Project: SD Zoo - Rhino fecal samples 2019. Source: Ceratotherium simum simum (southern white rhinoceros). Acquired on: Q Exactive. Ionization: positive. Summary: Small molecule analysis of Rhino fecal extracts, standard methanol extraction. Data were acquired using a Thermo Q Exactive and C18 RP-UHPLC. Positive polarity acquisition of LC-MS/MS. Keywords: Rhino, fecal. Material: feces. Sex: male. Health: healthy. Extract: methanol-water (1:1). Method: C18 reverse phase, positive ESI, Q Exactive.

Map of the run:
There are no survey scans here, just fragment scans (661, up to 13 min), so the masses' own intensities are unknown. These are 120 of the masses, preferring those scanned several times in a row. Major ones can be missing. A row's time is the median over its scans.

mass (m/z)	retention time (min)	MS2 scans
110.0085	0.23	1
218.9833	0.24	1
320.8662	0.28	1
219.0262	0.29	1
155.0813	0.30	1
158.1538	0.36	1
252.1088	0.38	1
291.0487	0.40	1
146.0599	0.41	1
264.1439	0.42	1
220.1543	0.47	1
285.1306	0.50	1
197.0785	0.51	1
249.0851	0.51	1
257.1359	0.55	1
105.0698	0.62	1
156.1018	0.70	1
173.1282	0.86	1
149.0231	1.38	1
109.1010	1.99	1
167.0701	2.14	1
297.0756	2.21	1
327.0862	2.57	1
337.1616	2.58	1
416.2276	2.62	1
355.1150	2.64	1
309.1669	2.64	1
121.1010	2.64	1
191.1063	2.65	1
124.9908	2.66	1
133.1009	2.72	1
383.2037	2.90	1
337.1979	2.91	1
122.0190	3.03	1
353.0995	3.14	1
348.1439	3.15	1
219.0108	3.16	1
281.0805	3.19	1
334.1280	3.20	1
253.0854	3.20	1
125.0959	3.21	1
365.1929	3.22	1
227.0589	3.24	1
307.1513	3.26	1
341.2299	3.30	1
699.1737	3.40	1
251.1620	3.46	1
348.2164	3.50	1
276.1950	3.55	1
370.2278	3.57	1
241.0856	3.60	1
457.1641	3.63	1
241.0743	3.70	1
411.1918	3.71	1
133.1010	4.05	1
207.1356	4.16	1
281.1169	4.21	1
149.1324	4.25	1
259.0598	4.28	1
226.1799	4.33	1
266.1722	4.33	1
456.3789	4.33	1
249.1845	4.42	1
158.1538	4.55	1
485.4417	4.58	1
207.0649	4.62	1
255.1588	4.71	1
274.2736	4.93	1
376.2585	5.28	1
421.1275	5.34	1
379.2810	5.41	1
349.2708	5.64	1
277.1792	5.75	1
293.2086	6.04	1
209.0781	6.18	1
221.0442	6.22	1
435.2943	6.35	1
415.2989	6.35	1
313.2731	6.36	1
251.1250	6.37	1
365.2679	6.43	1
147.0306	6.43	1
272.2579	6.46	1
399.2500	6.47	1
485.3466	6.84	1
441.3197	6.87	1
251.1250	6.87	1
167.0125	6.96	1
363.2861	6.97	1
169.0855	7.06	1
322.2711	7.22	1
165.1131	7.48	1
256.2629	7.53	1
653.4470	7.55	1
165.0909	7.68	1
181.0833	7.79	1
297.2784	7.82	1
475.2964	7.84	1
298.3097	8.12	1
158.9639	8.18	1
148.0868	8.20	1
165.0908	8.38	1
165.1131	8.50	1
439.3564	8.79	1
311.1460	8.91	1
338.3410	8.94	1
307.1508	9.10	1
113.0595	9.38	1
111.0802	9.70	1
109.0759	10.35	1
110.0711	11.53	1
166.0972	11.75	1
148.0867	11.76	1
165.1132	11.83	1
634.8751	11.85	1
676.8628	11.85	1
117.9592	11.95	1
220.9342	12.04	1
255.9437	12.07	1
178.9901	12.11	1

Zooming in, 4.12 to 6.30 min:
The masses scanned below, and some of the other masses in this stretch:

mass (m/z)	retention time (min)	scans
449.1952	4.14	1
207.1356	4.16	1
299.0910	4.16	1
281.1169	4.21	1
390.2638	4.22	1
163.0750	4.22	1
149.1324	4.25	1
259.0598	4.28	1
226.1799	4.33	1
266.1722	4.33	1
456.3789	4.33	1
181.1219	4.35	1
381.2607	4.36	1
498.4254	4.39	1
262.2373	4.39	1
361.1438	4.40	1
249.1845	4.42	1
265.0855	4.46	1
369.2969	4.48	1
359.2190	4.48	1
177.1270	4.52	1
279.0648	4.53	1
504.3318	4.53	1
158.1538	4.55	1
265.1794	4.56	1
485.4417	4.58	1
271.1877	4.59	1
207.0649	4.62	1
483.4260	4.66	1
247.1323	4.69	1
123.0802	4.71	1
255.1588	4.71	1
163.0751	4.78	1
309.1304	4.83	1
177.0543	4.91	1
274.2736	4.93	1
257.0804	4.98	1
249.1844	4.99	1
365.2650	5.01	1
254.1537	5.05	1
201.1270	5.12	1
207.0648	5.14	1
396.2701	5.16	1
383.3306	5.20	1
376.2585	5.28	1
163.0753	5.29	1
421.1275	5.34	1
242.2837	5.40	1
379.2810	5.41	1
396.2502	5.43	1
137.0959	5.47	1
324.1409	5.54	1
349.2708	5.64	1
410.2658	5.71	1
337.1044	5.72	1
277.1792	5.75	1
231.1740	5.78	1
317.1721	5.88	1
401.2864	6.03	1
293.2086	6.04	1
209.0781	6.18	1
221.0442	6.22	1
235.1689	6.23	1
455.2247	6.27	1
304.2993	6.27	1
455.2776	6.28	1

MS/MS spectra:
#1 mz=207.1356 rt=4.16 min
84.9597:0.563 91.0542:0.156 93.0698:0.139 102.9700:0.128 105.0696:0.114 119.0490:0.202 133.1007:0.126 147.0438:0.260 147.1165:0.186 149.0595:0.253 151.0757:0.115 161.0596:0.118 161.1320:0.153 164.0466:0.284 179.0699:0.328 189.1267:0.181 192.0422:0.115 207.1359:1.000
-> Small ions: 161.1320 C12H17+, 133.1007 C10H13+.

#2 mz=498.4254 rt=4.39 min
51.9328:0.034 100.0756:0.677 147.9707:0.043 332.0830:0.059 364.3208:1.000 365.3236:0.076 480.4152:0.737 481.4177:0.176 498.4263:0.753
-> Tentative composition C28H56N3O4+. (p = 0.61).
Peak assignments:
- m/z 100.0756 C5H10NO+
- m/z 364.3208 C23H42NO2+
- m/z 480.4152 C28H54N3O3+ (loss of H2O)
- m/z 498.4263 precursor

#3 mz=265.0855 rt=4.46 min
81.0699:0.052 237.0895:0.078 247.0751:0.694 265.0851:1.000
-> Likely formula C17H12O3 ([M+H]+, ion C17H13O3+). (p = 0.72).
Peak assignments:
- m/z 247.0751 C17H11O2+ (loss of H2O)
- m/z 265.0851 precursor

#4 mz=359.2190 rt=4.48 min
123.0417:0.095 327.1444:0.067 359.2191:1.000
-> Ion formula C20H32NaO4+; adduct and structure open. This ion alone may not settle the call. (p = 0.98).
Peak assignments:
- m/z 123.0417 C5H8NaO2+
- m/z 359.2191 precursor

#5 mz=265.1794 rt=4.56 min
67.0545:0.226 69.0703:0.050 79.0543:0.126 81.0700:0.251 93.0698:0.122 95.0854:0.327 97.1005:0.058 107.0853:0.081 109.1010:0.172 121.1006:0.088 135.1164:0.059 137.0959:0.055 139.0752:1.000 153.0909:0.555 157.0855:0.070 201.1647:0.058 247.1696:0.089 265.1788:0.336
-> Ion formula C16H25O3+; adduct and structure open. (p = 1.00).
Peak assignments:
- m/z 67.0545 C5H7+
- m/z 69.0703 C5H9+
- m/z 79.0543 C6H7+
- m/z 81.0700 C6H9+
- m/z 93.0698 C7H9+
- m/z 95.0854 C7H11+
- m/z 97.1005 C7H13+
- m/z 107.0853 C8H11+
- m/z 109.1010 C8H13+
- m/z 121.1006 C9H13+
- m/z 135.1164 C10H15+
- m/z 137.0959 C9H13O+
- m/z 139.0752 C8H11O2+
- m/z 153.0909 C9H13O2+
- m/z 157.0855 C8H13O3+
- m/z 247.1696 C16H23O2+ (loss of H2O)
- m/z 265.1788 precursor

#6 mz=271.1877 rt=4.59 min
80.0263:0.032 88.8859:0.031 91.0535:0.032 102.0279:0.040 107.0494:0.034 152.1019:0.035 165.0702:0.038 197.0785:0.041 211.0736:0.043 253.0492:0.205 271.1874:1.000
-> No confident match or formula.

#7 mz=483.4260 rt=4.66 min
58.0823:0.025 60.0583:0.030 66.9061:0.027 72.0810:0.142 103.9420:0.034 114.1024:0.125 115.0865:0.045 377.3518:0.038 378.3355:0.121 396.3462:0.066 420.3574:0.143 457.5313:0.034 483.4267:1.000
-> Likely formula C27H54N4O3 ([M+H]+, ion C27H55N4O3+). (p = 0.91).
Structure candidates for C27H54N4O3 [M+H]+, most likely first:
- 0.13 N=C(N)NCCCCNC(=O)CCCCCCCCCCCCCCCCCCCCC(=O)O (in silico)
- 0.08 CN(C)C(=N)NCCCCNC(=O)CCCCCCCCCCCCCCCCCCC(=O)O (in silico)
- 0.79 none of these
Peak assignments:
- m/z 72.0810 C4H10N+
- m/z 114.1024 C5H12N3+
- m/z 115.0865 C5H11N2O+
- m/z 377.3518 C24H45N2O+
- m/z 378.3355 C24H44NO2+
- m/z 396.3462 C24H46NO3+ (loss of C3H9N3)
- m/z 420.3574 C25H46N3O2+
- m/z 483.4267 precursor

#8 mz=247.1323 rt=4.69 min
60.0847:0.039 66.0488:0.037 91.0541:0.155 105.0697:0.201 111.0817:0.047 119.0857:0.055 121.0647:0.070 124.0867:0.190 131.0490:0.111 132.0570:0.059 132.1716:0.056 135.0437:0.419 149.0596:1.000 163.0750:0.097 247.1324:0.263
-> Ion formula C15H19O3+; adduct and structure open. (p = 1.00).
Peak assignments:
- m/z 91.0541 C7H7+
- m/z 105.0697 C8H9+
- m/z 119.0857 C9H11+
- m/z 121.0647 C8H9O+
- m/z 131.0490 C9H7O+
- m/z 135.0437 C8H7O2+
- m/z 149.0596 C9H9O2+ (loss of C6H10O)
- m/z 163.0750 C10H11O2+ (loss of C5H8O)
- m/z 247.1324 precursor

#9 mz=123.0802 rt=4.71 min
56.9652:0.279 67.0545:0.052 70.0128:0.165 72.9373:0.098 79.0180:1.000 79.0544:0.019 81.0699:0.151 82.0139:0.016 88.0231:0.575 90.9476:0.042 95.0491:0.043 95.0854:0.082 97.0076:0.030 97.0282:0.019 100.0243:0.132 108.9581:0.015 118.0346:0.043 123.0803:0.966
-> Likely formula C8H10O ([M+H]+, ion C8H11O+). (p = 0.99). Likely class: Benzene and substituted derivatives.
Structure candidates for C8H10O [M+H]+, most likely first:
- 0.09 4-Methylbenzyl alcohol, Cc1ccc(CO)cc1
- 0.06 Benzyl methyl ether, COCc1ccccc1
- 0.05 1-Phenylethanol, CC(O)c1ccccc1
- 0.05 2-Methylbenzyl alcohol, Cc1ccccc1CO
- 0.04 2-Phenylethanol, OCCc1ccccc1
- 0.71 none of these
Peak assignments:
- m/z 67.0545 C5H7+ (loss of C3H4O)
- m/z 79.0180 C5H3O+ (loss of C3H8)
- m/z 81.0699 C6H9+ (loss of C2H2O)
- m/z 95.0491 C6H7O+ (loss of C2H4)
- m/z 95.0854 C7H11+ (loss of CO)
- m/z 123.0803 precursor

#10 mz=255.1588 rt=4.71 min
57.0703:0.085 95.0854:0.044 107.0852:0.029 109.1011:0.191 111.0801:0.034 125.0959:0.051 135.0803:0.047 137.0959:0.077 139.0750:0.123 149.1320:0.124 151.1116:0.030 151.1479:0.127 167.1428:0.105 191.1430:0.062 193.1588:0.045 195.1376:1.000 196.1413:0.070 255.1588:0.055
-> Likely formula C14H22O4 ([M+H]+, ion C14H23O4+). (p = 0.91).
Peak assignments:
- m/z 57.0703 C4H9+
- m/z 95.0854 C7H11+
- m/z 109.1011 C8H13+
- m/z 125.0959 C8H13O+
- m/z 135.0803 C9H11O+
- m/z 137.0959 C9H13O+
- m/z 139.0750 C8H11O2+
- m/z 149.1320 C11H17+
- m/z 151.1479 C11H19+
- m/z 167.1428 C11H19O+ (loss of C3H4O3)
- m/z 191.1430 C13H19O+ (loss of CH2O2 + H2O)
- m/z 193.1588 C13H21O+ (loss of CH2O3)
- m/z 195.1376 C12H19O2+ (loss of C2H4O2)
- m/z 255.1588 precursor

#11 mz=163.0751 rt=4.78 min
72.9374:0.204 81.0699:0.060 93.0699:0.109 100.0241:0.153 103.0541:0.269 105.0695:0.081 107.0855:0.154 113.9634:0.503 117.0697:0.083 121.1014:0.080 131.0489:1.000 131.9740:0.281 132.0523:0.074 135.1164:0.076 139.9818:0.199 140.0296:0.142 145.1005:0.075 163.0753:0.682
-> Ion formula C10H11O2+; adduct and structure open. (p = 0.97).
Structure candidates for C10H12O3 [M+H-H2O]+, most likely first:
- 0.22 Coniferyl alcohol, COc1cc(C=CCO)ccc1O
- 0.78 none of these
Peak assignments:
- m/z 81.0699 C6H9+ (loss of C4H2O2)
- m/z 93.0699 C7H9+ (loss of C3H2O2)
- m/z 103.0541 C8H7+ (loss of C2H4O2)
- m/z 105.0695 C8H9+ (loss of C2H2O2)
- m/z 107.0855 C8H11+ (loss of C2O2)
- m/z 117.0697 C9H9+ (loss of CH2O2)
- m/z 131.0489 C9H7O+ (loss of CH4O)
- m/z 163.0753 precursor

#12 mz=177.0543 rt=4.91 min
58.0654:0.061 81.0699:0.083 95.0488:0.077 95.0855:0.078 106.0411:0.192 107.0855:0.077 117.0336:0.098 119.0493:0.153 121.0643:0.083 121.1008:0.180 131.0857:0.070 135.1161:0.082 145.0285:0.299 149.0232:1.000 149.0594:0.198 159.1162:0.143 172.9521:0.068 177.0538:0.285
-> Ion formula C10H9O3+; adduct and structure open. (p = 0.96).
Structure candidates for C10H10O4 [M+H-H2O]+, most likely first:
- 0.18 Monoethyl phthalate, CCOC(=O)c1ccccc1C(=O)O
- 0.82 none of these
Peak assignments:
- m/z 95.0488 C6H7O+ (loss of C4H2O2)
- m/z 106.0411 C7H6O+•
- m/z 117.0336 C8H5O+ (loss of C2H4O2)
- m/z 119.0493 C8H7O+ (loss of C2H2O2)
- m/z 121.0643 C8H9O+ (loss of C2O2)
- m/z 145.0285 C9H5O2+ (loss of CH4O)
- m/z 149.0232 C8H5O3+ (loss of C2H4)
- m/z 149.0594 C9H9O2+ (loss of CO)
- m/z 177.0538 precursor

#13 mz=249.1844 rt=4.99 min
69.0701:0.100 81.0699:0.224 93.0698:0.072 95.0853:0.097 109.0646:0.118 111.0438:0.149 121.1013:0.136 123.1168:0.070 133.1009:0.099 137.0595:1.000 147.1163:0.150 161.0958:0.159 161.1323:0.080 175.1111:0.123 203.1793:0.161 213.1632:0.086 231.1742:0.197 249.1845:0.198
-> Ion formula C16H25O2+; adduct and structure open. (p = 0.99).
Peak assignments:
- m/z 69.0701 C5H9+
- m/z 81.0699 C6H9+
- m/z 93.0698 C7H9+
- m/z 95.0853 C7H11+
- m/z 109.0646 C7H9O+
- m/z 111.0438 C6H7O2+
- m/z 121.1013 C9H13+
- m/z 123.1168 C9H15+
- m/z 133.1009 C10H13+
- m/z 137.0595 C8H9O2+
- m/z 147.1163 C11H15+
- m/z 161.0958 C11H13O+ (loss of C5H12O)
- m/z 161.1323 C12H17+ (loss of C4H8O2)
- m/z 175.1111 C12H15O+ (loss of C4H10O)
- m/z 203.1793 C15H23+ (loss of CH2O2)
- m/z 213.1632 C16H21+ (loss of 2 H2O)
- m/z 231.1742 C16H23O+ (loss of H2O)
- m/z 249.1845 precursor

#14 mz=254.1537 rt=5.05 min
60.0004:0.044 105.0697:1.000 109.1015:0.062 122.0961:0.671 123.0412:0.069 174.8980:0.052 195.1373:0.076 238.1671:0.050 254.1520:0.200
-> Likely formula C17H19NO ([M+H]+, ion C17H20NO+). (p = 0.98). Likely class: Fatty Acyls.
Peak assignments:
- m/z 105.0697 C8H9+
- m/z 109.1015 C8H13+
- m/z 122.0961 C8H12N+
- m/z 254.1520 precursor

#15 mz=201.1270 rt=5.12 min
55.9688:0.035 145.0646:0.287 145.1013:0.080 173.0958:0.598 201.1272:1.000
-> Ion formula C14H17O+; adduct and structure open. (p = 1.00).
Structure candidates for C14H18O2 [M+H-H2O]+, most likely first:
- 0.09 3-(4-ethoxyphenyl)cyclohex-2-en-1-ol, CCOc1ccc(C2=CC(O)CCC2)cc1
- 0.05 cyclopenten-1-yl-(4-ethoxyphenyl)methanol, CCOc1ccc(C(O)C2=CCCC2)cc1
- 0.03 6-(4-ethoxyphenyl)bicyclo[3.1.0]hexan-6-ol, CCOc1ccc(C2(O)C3CCCC32)cc1
- 0.03 1-(4-ethoxyphenyl)cyclohex-2-en-1-ol, CCOc1ccc(C2(O)C=CCCC2)cc1
- 0.80 none of these
Peak assignments:
- m/z 145.0646 C10H9O+ (loss of C4H8)
- m/z 145.1013 C11H13+ (loss of C3H4O)
- m/z 173.0958 C12H13O+ (loss of C2H4)
- m/z 201.1272 precursor

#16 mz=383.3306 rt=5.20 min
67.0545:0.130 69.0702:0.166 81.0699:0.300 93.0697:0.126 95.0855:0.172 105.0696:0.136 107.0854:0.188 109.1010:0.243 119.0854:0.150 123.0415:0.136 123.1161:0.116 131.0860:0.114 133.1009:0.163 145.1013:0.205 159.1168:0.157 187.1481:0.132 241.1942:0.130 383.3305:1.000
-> Ion formula C27H43O+; adduct and structure open. (p = 1.00). Likely class: Steroids and steroid derivatives.
Peak assignments:
- m/z 67.0545 C5H7+
- m/z 69.0702 C5H9+
- m/z 81.0699 C6H9+
- m/z 93.0697 C7H9+
- m/z 95.0855 C7H11+
- m/z 105.0696 C8H9+
- m/z 107.0854 C8H11+
- m/z 109.1010 C8H13+
- m/z 119.0854 C9H11+
- m/z 123.1161 C9H15+
- m/z 131.0860 C10H11+
- m/z 133.1009 C10H13+
- m/z 145.1013 C11H13+
- m/z 159.1168 C12H15+
- m/z 187.1481 C14H19+
- m/z 241.1942 C18H25+
- m/z 383.3305 precursor

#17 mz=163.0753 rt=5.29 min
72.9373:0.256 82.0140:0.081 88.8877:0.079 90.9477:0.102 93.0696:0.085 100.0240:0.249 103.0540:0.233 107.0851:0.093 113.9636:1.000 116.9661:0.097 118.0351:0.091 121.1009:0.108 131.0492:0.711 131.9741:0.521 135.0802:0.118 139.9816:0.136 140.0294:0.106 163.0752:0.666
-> Ion formula C10H11O2+; adduct and structure open. Some main peaks are unassigned, so the spectrum may be mixed.

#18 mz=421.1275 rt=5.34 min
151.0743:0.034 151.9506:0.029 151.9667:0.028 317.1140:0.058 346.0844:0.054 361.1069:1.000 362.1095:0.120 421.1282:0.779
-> Likely formula C24H20O7 ([M+H]+, ion C24H21O7+). (p = 0.72).
Structure candidates for C24H20O7 [M+H]+, most likely first:
- 0.13 COc1cc2c(c3oc(-c4ccccc4)cc(=O)c13)C(=CC(C)(C)OC(C)=O)C(=O)O2
- 0.06 Glabratephrin, CC(=O)OC1C(C)(C)OC(=O)C12COc1ccc3c(=O)cc(-c4ccccc4)oc3c12
- 0.81 none of these
Peak assignments:
- m/z 361.1069 C22H17O5+ (loss of C2H4O2)
- m/z 421.1282 precursor

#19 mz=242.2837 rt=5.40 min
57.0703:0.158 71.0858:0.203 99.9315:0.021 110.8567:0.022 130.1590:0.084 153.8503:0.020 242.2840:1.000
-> Ion formula C16H36N+; adduct and structure open. (p = 1.00). Likely class: Organonitrogen compounds.
Peak assignments:
- m/z 57.0703 C4H9+
- m/z 71.0858 C5H11+
- m/z 130.1590 C8H20N+
- m/z 242.2840 precursor

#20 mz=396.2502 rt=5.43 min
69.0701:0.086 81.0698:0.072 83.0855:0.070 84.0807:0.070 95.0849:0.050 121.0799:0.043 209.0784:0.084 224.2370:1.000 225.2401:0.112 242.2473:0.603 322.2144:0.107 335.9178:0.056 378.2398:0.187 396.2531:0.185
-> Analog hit: LPE O-16:1 | [M+H]+ | delta -42.0470 | -C3H6. Ion C18H39NO6P+, neutral C18H38NO6P. Probably C3H6 fewer (shorter chain); the site is not known. Treat the relationship as a lead only.
Peak assignments:
- m/z 69.0701 C5H9+
- m/z 81.0698 C6H9+
- m/z 83.0855 C6H11+
- m/z 84.0807 C5H10N+
- m/z 95.0849 C7H11+
- m/z 224.2370 C15H30N+
- m/z 242.2473 C15H32NO+
- m/z 322.2144 C15H33NO4P+ (loss of C3H6O2)
- m/z 378.2398 C18H37NO5P+ (loss of H2O)
- m/z 396.2531 precursor

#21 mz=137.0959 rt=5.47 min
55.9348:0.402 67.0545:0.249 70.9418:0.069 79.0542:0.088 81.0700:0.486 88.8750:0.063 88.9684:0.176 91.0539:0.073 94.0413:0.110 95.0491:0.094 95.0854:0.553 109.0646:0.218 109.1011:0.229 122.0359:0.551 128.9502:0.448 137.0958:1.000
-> Ion formula C9H13O+; adduct and structure open. (p = 1.00).
Peak assignments:
- m/z 67.0545 C5H7+ (loss of C4H6O)
- m/z 79.0542 C6H7+ (loss of C3H6O)
- m/z 81.0700 C6H9+ (loss of C3H4O)
- m/z 91.0539 C7H7+ (loss of C2H6O)
- m/z 94.0413 C6H6O+•
- m/z 95.0491 C6H7O+ (loss of C3H6)
- m/z 95.0854 C7H11+ (loss of C2H2O)
- m/z 109.0646 C7H9O+ (loss of C2H4)
- m/z 109.1011 C8H13+ (loss of CO)
- m/z 137.0958 precursor

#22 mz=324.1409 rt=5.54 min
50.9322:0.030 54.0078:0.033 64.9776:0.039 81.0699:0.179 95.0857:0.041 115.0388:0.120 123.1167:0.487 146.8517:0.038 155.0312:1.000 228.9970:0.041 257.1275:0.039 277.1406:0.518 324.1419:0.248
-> Likely formula C14H23NO6 ([M+Na]+, ion C14H23NNaO6+). (p = 0.96). Likely class: Fatty Acyls.
Peak assignments:
- m/z 81.0699 C6H9+
- m/z 95.0857 C7H11+
- m/z 115.0388 C5H7O3+
- m/z 123.1167 C9H15+
- m/z 155.0312 C5H8NaO4+
- m/z 324.1419 precursor

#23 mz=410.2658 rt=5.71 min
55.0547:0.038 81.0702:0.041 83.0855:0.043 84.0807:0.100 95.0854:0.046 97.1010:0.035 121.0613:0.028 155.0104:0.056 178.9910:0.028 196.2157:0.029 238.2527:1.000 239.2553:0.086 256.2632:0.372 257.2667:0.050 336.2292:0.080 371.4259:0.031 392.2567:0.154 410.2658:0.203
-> [M+H]+ of LPE O-14:1, C19H40NO6P. (p = 0.94).
Peak assignments:
- m/z 81.0702 C6H9+
- m/z 83.0855 C6H11+
- m/z 84.0807 C5H10N+
- m/z 95.0854 C7H11+
- m/z 155.0104 C3H8O5P+
- m/z 238.2527 C16H32N+
- m/z 256.2632 C16H34NO+
- m/z 336.2292 C16H35NO4P+ (loss of C3H6O2)
- m/z 392.2567 C19H39NO5P+ (loss of H2O)
- m/z 410.2658 precursor

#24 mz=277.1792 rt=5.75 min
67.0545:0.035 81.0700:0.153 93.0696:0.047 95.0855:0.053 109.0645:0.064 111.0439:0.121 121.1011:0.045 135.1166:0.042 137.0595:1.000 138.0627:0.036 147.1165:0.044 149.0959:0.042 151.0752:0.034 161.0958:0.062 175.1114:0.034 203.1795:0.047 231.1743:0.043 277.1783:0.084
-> Ion formula C17H25O3+; adduct and structure open. (p = 1.00).
Peak assignments:
- m/z 81.0700 C6H9+
- m/z 93.0696 C7H9+
- m/z 95.0855 C7H11+
- m/z 109.0645 C7H9O+
- m/z 111.0439 C6H7O2+
- m/z 121.1011 C9H13+
- m/z 135.1166 C10H15+
- m/z 137.0595 C8H9O2+
- m/z 147.1165 C11H15+
- m/z 149.0959 C10H13O+
- m/z 161.0958 C11H13O+
- m/z 203.1795 C15H23+ (loss of C2H2O3)
- m/z 231.1743 C16H23O+ (loss of CH2O2)
- m/z 277.1783 precursor

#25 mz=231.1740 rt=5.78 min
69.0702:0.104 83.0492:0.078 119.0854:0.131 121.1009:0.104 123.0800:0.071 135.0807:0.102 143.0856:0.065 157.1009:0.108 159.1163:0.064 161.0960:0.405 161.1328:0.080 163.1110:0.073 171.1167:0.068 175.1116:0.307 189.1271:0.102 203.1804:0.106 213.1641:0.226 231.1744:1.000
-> Ion formula C16H23O+; adduct and structure open. (p = 1.00).
Peak assignments:
- m/z 69.0702 C5H9+
- m/z 83.0492 C5H7O+
- m/z 119.0854 C9H11+
- m/z 121.1009 C9H13+
- m/z 123.0800 C8H11O+
- m/z 135.0807 C9H11O+ (loss of C7H12)
- m/z 143.0856 C11H11+ (loss of C5H12O)
- m/z 157.1009 C12H13+ (loss of C4H10O)
- m/z 159.1163 C12H15+ (loss of C4H8O)
- m/z 161.0960 C11H13O+ (loss of C5H10)
- m/z 161.1328 C12H17+ (loss of C4H6O)
- m/z 163.1110 C11H15O+ (loss of C5H8)
- m/z 171.1167 C13H15+ (loss of C3H8O)
- m/z 175.1116 C12H15O+ (loss of C4H8)
- m/z 189.1271 C13H17O+ (loss of C3H6)
- m/z 213.1641 C16H21+ (loss of H2O)
- m/z 231.1744 precursor

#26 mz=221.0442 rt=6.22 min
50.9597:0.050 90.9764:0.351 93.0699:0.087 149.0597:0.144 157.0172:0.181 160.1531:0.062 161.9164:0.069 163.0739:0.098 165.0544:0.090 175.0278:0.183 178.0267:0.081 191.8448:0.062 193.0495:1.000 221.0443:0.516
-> Tentative composition C11H9O5+. (p = 0.53).
Peak assignments:
- m/z 149.0597 C9H9O2+ (loss of C2O3)
- m/z 165.0544 C9H9O3+ (loss of C2O2)
- m/z 193.0495 C10H9O4+ (loss of CO)
- m/z 221.0443 precursor

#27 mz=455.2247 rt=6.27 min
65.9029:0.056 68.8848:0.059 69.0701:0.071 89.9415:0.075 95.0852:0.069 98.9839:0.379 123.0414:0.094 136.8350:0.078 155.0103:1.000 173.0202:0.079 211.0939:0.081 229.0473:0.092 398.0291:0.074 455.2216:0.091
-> Tentative formulas, best first: C21H36NaO9+, score 0.55. The first would be C21H36O9 as [M+Na]+. If C21H36NaO9+: fragments: 211.0939 C9H16NaO4+, 123.0414 C5H8NaO2+, 95.0852 C7H11+, 69.0701 C5H9+.

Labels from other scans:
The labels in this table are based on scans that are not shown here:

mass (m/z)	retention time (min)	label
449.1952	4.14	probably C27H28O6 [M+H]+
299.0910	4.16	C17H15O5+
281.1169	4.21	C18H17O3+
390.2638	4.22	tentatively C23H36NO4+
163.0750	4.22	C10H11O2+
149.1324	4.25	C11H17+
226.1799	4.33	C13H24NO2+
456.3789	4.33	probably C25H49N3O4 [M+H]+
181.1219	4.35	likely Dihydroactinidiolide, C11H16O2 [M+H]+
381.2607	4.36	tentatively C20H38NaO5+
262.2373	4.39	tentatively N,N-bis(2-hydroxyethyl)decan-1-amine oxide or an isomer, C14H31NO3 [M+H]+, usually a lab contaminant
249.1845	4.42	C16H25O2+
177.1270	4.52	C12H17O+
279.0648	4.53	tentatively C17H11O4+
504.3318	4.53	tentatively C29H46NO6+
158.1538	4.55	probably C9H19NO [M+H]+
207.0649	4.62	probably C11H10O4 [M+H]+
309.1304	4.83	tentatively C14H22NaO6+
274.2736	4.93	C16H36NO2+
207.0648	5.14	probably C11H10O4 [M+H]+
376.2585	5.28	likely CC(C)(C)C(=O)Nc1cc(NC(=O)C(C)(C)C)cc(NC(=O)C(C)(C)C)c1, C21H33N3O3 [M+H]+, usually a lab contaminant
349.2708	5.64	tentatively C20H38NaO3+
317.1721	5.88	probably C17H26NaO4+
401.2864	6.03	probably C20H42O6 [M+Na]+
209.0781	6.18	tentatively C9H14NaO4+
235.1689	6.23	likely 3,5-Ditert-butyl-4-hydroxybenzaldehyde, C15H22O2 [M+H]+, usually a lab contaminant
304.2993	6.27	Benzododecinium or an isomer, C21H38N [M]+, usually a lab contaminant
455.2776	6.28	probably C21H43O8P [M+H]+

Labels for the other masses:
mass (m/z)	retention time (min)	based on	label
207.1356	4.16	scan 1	unknown
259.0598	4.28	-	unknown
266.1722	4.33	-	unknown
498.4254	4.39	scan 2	tentatively C28H56N3O4+
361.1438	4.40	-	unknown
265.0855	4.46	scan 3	probably C17H12O3 [M+H]+
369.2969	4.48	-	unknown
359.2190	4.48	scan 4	probably C20H32NaO4+
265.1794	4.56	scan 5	C16H25O3+
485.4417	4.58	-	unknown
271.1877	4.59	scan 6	unknown
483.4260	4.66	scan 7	probably C27H54N4O3 [M+H]+
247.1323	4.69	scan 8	C15H19O3+
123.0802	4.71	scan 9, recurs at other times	probably C8H10O [M+H]+ (perhaps background, or a peak's tail)
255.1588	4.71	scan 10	probably C14H22O4 [M+H]+
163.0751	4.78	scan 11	C10H11O2+
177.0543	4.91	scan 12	C10H9O3+
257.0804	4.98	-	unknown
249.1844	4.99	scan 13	C16H25O2+
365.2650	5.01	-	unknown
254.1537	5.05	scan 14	probably C17H19NO [M+H]+
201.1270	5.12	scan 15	C14H17O+
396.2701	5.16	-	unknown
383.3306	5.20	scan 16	C27H43O+
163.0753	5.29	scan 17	probably C10H11O2+ (the spectrum may be mixed)
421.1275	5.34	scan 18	probably C24H20O7 [M+H]+
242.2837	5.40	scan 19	C16H36N+
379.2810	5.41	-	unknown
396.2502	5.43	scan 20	probably C18H38NO6P [M+H]+
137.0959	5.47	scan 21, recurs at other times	C9H13O+ (perhaps background, or a peak's tail)
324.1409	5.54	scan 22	probably C14H23NO6 [M+Na]+
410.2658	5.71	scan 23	LPE O-14:1, C19H40NO6P [M+H]+
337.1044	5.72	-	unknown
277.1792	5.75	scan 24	C17H25O3+
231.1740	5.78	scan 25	C16H23O+
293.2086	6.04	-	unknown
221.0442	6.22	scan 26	tentatively C11H9O5+
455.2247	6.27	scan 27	unknown